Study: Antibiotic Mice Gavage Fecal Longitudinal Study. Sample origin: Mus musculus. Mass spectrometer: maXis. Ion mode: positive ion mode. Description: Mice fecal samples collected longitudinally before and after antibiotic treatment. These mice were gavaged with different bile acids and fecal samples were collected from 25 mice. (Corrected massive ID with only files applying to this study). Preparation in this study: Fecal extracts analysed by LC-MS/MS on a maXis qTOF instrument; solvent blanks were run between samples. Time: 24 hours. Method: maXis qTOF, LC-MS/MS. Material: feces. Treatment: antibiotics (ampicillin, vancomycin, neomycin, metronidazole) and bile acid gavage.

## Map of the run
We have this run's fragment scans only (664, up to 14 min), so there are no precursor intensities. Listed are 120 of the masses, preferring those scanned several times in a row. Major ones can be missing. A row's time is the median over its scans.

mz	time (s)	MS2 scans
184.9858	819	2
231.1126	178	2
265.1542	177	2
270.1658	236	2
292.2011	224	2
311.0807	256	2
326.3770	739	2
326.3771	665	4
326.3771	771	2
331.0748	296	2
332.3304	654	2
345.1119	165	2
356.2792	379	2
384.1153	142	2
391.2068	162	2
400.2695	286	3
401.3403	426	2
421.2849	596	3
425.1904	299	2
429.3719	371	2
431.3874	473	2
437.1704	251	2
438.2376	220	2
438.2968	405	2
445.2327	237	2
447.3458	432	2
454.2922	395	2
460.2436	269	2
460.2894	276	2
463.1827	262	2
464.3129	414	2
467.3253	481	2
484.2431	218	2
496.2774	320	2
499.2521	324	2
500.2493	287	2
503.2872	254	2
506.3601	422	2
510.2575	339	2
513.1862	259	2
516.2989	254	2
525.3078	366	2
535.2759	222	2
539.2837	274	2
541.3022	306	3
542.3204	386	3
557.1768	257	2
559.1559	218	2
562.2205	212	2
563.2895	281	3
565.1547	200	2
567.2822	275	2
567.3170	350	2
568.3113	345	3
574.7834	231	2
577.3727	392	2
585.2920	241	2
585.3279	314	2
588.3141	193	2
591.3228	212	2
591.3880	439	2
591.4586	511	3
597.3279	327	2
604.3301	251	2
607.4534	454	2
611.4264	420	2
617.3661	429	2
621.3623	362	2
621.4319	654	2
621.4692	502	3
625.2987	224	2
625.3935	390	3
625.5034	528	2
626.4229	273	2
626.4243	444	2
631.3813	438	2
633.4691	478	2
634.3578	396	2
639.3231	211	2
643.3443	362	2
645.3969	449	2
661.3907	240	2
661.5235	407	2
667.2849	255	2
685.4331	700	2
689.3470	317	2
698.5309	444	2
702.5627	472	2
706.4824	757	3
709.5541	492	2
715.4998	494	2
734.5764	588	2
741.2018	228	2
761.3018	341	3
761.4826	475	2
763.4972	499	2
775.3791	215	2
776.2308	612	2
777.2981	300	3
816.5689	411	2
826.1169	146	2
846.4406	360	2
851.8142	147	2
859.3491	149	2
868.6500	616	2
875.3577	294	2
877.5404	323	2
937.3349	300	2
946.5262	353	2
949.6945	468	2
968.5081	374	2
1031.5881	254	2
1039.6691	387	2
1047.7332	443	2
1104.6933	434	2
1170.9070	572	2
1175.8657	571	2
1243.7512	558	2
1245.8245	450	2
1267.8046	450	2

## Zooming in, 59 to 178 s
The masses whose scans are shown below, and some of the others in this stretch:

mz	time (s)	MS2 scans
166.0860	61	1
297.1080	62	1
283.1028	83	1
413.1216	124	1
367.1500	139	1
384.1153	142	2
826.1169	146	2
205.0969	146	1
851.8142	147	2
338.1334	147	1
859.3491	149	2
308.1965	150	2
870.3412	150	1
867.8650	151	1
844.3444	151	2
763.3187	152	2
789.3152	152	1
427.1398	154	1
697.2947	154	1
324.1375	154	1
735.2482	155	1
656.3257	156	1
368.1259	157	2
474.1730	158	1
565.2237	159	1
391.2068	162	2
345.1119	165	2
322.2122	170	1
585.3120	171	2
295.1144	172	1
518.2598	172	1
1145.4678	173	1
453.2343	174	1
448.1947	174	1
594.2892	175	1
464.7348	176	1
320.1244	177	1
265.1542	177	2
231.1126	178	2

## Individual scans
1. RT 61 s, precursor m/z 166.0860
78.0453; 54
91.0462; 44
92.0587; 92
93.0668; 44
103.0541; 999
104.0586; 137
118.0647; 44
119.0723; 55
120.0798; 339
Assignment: [M+H]+ of C9H11NO2; best candidate, uncertain: Phenylalanine, NC(Cc1ccccc1)C(=O)O. Confidence 0.66.
Structure candidates for C9H11NO2 [M+H]+, most likely first: Phenylalanine, NC(Cc1ccccc1)C(=O)O 0.66; something else 0.34
Peak assignments: 103.0541 C8H7+ (CH5NO2 lost); 118.0647 C8H8N+ (CH4O2 lost); 120.0798 C8H10N+ (CH2O2 lost)

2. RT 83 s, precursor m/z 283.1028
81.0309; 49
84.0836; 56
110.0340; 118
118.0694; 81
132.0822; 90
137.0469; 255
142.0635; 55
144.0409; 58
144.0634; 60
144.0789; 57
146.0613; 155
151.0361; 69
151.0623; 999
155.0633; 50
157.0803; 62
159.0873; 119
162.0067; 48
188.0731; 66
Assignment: C11H15N4O5+; most likely C11H14N4O5 as [M+H]+. No structure assigned. Confidence 0.91.
Structure candidates for C11H14N4O5 [M+H]+, most likely first: 1-Methylinosine, Cn1cnc2c(ncn2C2OC(CO)C(O)C2O)c1=O 0.24; something else 0.76
Peak assignments: 110.0340 C4H4N3O+ (C7H11NO4 lost); 137.0469 C7H7NO2+•; 144.0409 C4H6N3O3+ (C7H9NO2 lost); 151.0623 C8H9NO2+•; 159.0873 C5H11N4O2+ (C6H4O3 lost)

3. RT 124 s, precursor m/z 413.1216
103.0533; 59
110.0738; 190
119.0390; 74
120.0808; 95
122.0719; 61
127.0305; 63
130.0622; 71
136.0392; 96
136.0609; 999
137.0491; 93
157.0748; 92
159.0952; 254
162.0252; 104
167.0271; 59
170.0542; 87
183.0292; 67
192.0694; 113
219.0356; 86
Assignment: Ion formula probably C15H21N6O6S+. A better scan would help confirm this. Confidence 0.69.
Peak assignments: 103.0533 C8H7+; 120.0808 C8H10N+; 136.0392 C7H6NO2+; 157.0748 C10H9N2+; 159.0952 C7H15N2S+; 167.0271 C7H7N2OS+; 192.0694 C7H14NO3S+; 219.0356 C5H7N4O6+ (C10H14N2S lost)

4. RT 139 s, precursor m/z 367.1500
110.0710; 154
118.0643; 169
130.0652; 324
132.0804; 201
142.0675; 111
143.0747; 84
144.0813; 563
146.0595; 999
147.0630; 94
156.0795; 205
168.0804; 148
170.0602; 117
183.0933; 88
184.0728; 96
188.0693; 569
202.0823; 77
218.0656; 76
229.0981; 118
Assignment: [M+H]+ of C17H22N2O7; best candidate, uncertain: 1-beta-D-Glucopyranosyl-L-tryptophan, NC(Cc1cn(C2OC(CO)C(O)C(O)C2O)c2ccccc12)C(=O)O. Confidence 0.69. Class: Nucleoside and nucleotide analogues.
Structure candidates for C17H22N2O7 [M+H]+, most likely first: 1-beta-D-Glucopyranosyl-L-tryptophan, NC(Cc1cn(C2OC(CO)C(O)C(O)C2O)c2ccccc12)C(=O)O 0.69; Tryptophan 2-C-mannoside, NC(Cc1c(C2OC(CO)C(O)C(O)C2O)[nH]c2ccccc12)C(=O)O 0.09; something else 0.22
Peak assignments: 118.0643 C8H8N+; 130.0652 C9H8N+; 132.0804 C9H10N+; 144.0813 C10H10N+; 146.0595 C9H8NO+; 156.0795 C11H10N+; 168.0804 C12H10N+ (C5H13NO7 lost); 170.0602 C11H8NO+ (C6H15NO6 lost); 188.0693 C11H10NO2+ (C6H13NO5 lost); 218.0656 C8H12NO6+ (C9H11NO lost)

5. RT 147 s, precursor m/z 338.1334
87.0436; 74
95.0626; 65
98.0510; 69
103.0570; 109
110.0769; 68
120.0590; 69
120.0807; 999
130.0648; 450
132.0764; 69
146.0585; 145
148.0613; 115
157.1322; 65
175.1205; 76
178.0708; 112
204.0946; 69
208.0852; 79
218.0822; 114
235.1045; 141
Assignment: Ion formula probably C15H20N3O6+. A better scan would help confirm this. Confidence 0.78.
Peak assignments: 87.0436 C4H7O2+; 120.0807 C8H10N+; 130.0648 C9H8N+; 132.0764 C4H10N3O2+; 178.0708 C6H12NO5+ (C9H8N2O lost)

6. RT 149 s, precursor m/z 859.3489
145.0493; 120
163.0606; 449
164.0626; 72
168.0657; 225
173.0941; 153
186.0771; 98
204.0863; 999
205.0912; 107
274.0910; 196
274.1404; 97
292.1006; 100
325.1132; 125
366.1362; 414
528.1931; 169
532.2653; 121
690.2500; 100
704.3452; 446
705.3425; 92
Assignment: Fragments with one fitting formula: 168.0657 C8H10NO3+, 145.0493 C6H9O4+.

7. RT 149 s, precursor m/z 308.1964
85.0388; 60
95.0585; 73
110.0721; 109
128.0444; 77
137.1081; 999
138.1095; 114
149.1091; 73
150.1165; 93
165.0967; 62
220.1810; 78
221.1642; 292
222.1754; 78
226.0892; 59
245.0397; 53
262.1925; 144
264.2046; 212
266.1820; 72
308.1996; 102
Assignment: C16H26N3O3+; most likely C16H25N3O3 as [M+H]+. No structure assigned.

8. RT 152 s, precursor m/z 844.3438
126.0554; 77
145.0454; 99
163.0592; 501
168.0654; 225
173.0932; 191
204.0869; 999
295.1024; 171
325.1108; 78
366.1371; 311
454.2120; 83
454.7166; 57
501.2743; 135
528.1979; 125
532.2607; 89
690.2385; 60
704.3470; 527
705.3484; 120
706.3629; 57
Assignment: Fragments with one fitting formula: 168.0654 C8H10NO3+, 126.0554 C6H8NO2+.

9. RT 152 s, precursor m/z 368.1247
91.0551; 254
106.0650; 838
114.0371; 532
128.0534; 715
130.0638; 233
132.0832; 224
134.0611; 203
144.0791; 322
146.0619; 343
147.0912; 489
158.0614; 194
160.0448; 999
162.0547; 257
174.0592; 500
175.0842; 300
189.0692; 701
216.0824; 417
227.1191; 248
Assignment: Fragments with one fitting formula: 147.0912 C9H11N2+, 106.0650 C7H8N+.

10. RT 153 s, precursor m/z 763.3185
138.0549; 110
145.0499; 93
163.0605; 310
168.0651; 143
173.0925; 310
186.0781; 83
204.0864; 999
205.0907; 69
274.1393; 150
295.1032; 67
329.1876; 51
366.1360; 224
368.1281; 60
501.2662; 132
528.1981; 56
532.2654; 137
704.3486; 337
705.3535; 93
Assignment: Fragments with one fitting formula: 168.0651 C8H10NO3+, 138.0549 C7H8NO2+.

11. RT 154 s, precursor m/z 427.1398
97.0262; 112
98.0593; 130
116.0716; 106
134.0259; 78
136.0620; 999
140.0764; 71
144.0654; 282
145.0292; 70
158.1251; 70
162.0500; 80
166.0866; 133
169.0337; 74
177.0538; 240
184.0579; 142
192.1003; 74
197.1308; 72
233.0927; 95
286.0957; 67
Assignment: C16H23N6O6S+; most likely C16H22N6O6S as [M+H]+. No structure assigned. Confidence 0.87. Class: 5'-deoxyribonucleosides. A better scan would help confirm this.
Structure candidates for C16H22N6O6S [M+H]+, most likely first: CC(=O)NC(CCSCC1OC(n2cnc3c(N)ncnc32)C(O)C1O)C(=O)O (in silico) 0.17; something else 0.83
Peak assignments: 98.0593 C5H8NO+; 134.0259 C4H8NO2S+; 136.0620 C5H6N5+; 144.0654 C6H10NO3+; 162.0500 C4H8N3O4+; 166.0866 C9H12NO2+; 177.0538 C10H9O3+; 184.0579 C6H8N4O3+•; 286.0957 C10H16N5O3S+ (C6H7NO3 lost)

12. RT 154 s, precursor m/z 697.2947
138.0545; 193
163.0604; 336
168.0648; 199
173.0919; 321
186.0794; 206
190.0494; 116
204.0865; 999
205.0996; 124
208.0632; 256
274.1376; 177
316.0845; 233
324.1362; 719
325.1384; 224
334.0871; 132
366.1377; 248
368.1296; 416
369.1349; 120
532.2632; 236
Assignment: Fragments with one fitting formula: 173.0919 C7H13N2O3+, 138.0545 C7H8NO2+.

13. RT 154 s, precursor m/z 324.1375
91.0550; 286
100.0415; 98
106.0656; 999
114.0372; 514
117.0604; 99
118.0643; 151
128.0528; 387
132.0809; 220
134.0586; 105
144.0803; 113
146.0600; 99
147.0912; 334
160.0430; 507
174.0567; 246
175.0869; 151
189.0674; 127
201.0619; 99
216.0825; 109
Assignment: Likely CC1(C)SC(CNC(=O)C(N)c2ccccc2)NC1C(=O)O (C15H21N3O3S, [M+H]+). Confidence 0.75.
Structure candidates for C15H21N3O3S [M+H]+, most likely first: CC1(C)SC(CNC(=O)C(N)c2ccccc2)NC1C(=O)O 0.75; something else 0.25
Peak assignments: 91.0550 C7H7+ benzyl/tropylium; 106.0656 C7H8N+ (*C(N)c1ccccc1); 114.0372 C5H8NS+; 118.0643 C8H8N+; 128.0528 C6H10NS+ (C9H12N2O3 lost); 132.0809 C9H10N+ (C6H12N2O3S lost); 144.0803 C10H10N+ (C5H12N2O3S lost); 146.0600 C9H8NO+ (C6H14N2O2S lost); 147.0912 C9H11N2+ (C6H11NO3S lost); 160.0430 C6H10NO2S+ (*C1NC(C(=O)O)C(C)(C)S1); 175.0869 C10H11N2O+ (C5H11NO2S lost)

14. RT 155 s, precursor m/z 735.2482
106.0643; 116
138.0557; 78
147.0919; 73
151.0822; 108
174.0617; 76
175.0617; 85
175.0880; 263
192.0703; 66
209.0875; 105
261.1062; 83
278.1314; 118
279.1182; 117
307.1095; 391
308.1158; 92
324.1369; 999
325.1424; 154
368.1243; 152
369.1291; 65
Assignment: Ion formula probably C32H43N6O10S2+. Confidence 0.89. Class: Carboxylic acids and derivatives.
Peak assignments: 106.0643 C7H8N+; 147.0919 C9H11N2+; 175.0617 C8H7N4O+; 278.1314 C14H20N3OS+

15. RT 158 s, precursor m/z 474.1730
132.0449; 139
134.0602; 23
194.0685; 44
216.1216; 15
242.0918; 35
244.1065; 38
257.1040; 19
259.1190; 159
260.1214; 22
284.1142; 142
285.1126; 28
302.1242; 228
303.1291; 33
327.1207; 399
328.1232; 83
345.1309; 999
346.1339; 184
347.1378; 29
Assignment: Likely Folinic acid, Nc1nc(=O)c2c([nH]1)NCC(CNc1ccc(C(=O)NC(CCC(=O)O)C(=O)O)cc1)N2C=O (C20H23N7O7, [M+H]+). Confidence 0.75.
Structure candidates for C20H23N7O7 [M+H]+, most likely first: Folinic acid, Nc1nc(=O)c2c([nH]1)NCC(CNc1ccc(C(=O)NC(CCC(=O)O)C(=O)O)cc1)N2C=O 0.75; CN1C(=O)c2nc(N)nc(=O)n2CC1CNc1ccc(C(=O)NC(CCC(=O)O)C(=O)O)cc1 0.05; 10-Formyltetrahydrofolate, Nc1nc2c(c(=O)[nH]1)NC(CN(C=O)c1ccc(C(=O)NC(CCC(=O)O)C(=O)O)cc1)CN2 0.03; something else 0.17
Peak assignments: 132.0449 C8H6NO+; 259.1190 C13H15N4O2+; 284.1142 C14H14N5O2+ (C6H10N2O5 lost); 302.1242 C14H16N5O3+ (C6H8N2O4 lost); 345.1309 C15H17N6O4+ (C5H7NO3 lost)

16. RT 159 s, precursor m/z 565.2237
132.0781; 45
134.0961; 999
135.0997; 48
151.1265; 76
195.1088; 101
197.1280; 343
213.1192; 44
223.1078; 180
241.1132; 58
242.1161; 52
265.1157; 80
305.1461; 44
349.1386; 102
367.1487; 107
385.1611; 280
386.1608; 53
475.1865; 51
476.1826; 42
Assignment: Neutral losses: C6H12O6 to 385.1611. Fragments with one fitting formula: 134.0961 C9H12N+.

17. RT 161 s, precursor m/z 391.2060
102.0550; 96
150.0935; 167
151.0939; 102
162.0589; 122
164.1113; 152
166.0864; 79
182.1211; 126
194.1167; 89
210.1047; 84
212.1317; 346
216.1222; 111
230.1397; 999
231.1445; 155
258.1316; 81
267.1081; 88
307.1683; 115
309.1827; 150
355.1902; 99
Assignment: Fragments with one fitting formula: 166.0864 C9H12NO2+, 102.0550 C4H8NO2+.

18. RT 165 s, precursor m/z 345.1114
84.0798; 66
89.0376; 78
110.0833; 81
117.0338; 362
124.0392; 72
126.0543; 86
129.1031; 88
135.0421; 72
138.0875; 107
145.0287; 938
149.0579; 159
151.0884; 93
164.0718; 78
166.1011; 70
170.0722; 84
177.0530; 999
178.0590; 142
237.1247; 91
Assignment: Ion formula probably C19H18FO5+. A better scan would help confirm this.

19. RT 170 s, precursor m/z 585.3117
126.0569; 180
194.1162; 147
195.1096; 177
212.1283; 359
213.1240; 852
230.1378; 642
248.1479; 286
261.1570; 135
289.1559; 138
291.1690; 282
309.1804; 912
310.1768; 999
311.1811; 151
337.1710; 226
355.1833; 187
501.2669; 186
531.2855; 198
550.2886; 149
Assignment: C27H45N4O10+; most likely C27H44N4O10 as [M+H]+. No structure assigned. A better scan would help confirm this. Confidence 0.82.
Structure candidates for C27H44N4O10 [M+H]+, most likely first: CC(C)CC(NCC(=O)C(O)C(O)C(O)CO)C(=O)N1CCCC1C(=O)N1CCCC1C(=O)N1CCCC1C(=O)O (in silico) 0.09; CCC(C)C(NCC(=O)C(O)C(O)C(O)CO)C(=O)N1CCCC1C(=O)N1CCCC1C(=O)N1CCCC1C(=O)O (in silico) 0.03; something else 0.88
Peak assignments: 212.1283 C11H18NO3+; 230.1378 C11H20NO4+; 248.1479 C11H22NO5+; 289.1559 C19H19N3+•; 291.1690 C16H23N2O3+; 309.1804 C16H25N2O4+; 337.1710 C12H25N4O7+

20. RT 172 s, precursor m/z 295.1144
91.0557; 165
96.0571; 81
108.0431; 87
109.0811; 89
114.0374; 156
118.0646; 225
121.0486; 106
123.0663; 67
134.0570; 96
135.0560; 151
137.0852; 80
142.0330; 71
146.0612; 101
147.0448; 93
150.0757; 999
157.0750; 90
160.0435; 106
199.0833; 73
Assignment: Fragments with one fitting formula: 123.0663 C5H7N4+, 118.0646 C8H8N+.

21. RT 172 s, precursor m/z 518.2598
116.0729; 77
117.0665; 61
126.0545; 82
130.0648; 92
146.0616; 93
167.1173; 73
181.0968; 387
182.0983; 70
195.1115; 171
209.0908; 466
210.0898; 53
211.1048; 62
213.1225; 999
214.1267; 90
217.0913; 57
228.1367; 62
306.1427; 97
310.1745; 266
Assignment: Fragments with one fitting formula: 167.1173 C9H15N2O+, 130.0648 C9H8N+, 126.0545 C6H8NO2+.

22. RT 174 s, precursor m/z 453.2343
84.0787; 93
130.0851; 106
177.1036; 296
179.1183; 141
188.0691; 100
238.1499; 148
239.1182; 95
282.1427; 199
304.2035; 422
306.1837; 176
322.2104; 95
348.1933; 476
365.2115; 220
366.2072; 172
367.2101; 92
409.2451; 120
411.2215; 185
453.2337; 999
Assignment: Ion formula probably C21H33N4O7+. A better scan would help confirm this. Confidence 0.72.
Peak assignments: 179.1183 C10H15N2O+; 188.0691 C9H8N4O+•; 239.1182 C15H15N2O+; 304.2035 C19H28O3+•; 306.1837 C19H22N4+•; 409.2451 C20H33N4O5+ (CO2 lost); 411.2215 C19H31N4O6+ (C2H2O lost); 453.2337 C21H33N4O7+ (precursor)

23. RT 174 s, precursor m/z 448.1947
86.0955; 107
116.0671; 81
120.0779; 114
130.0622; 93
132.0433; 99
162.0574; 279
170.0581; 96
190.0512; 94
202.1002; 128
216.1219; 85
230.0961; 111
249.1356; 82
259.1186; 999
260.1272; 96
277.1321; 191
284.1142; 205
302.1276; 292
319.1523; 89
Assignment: C19H26N7O6+; most likely C19H25N7O6 as [M+H]+. No structure assigned. A better scan would help confirm this. Confidence 0.75.
Structure candidates for C19H25N7O6 [M+H]+, most likely first: NC1=NC2NCC(CNc3ccc(C(=O)NC(CCC(=O)O)C(=O)O)cc3)NC2C(=O)N1 0.42; something else 0.58
Peak assignments: 86.0955 C5H12N+; 132.0433 C8H6NO+; 216.1219 C10H18NO4+; 259.1186 C13H15N4O2+ (C6H11N3O4 lost); 260.1272 C15H18NO3+ (C4H8N6O3 lost); 284.1142 C14H14N5O2+ (C5H12N2O4 lost); 302.1276 C17H14N6+•

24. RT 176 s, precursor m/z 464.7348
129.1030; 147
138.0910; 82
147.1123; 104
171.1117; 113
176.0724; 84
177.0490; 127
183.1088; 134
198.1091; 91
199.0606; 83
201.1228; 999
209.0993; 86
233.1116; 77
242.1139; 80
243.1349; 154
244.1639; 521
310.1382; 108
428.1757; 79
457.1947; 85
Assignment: Fragments with one fitting formula: 147.1123 C6H15N2O2+, 138.0910 C8H12NO+.

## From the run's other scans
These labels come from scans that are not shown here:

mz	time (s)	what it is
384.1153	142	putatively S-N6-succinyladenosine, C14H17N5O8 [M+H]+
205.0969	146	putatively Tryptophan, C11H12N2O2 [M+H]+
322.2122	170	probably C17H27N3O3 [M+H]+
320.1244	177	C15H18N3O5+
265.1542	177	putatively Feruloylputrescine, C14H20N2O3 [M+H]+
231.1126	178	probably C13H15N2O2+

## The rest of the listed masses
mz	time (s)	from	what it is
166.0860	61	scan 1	tentatively Phenylalanine, C9H11NO2 [M+H]+
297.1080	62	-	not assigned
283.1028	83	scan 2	probably C11H14N4O5 [M+H]+
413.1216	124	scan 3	tentatively C15H21N6O6S+
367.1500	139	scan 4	tentatively 1-beta-D-Glucopyranosyl-L-tryptophan, C17H22N2O7 [M+H]+
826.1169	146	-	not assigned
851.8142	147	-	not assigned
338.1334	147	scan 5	tentatively C15H20N3O6+
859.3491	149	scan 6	not assigned
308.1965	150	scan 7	probably C16H25N3O3 [M+H]+
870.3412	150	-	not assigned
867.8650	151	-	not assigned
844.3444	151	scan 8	not assigned
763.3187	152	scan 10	not assigned
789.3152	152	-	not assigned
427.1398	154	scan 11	probably C16H22N6O6S [M+H]+
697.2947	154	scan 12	not assigned
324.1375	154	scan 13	likely CC1(C)SC(CNC(=O)C(N)c2ccccc2)NC1C(=O)O, C15H21N3O3S [M+H]+
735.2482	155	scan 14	tentatively C32H43N6O10S2+
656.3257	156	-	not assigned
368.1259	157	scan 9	not assigned
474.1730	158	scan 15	likely Folinic acid, C20H23N7O7 [M+H]+
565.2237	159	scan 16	not assigned
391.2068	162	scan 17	not assigned
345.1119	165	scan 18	tentatively C19H18FO5+
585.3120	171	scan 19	probably C27H44N4O10 [M+H]+
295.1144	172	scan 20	not assigned
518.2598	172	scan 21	not assigned
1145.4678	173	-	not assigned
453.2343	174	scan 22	tentatively C21H33N4O7+
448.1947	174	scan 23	probably C19H25N7O6 [M+H]+
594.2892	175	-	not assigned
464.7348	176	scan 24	not assigned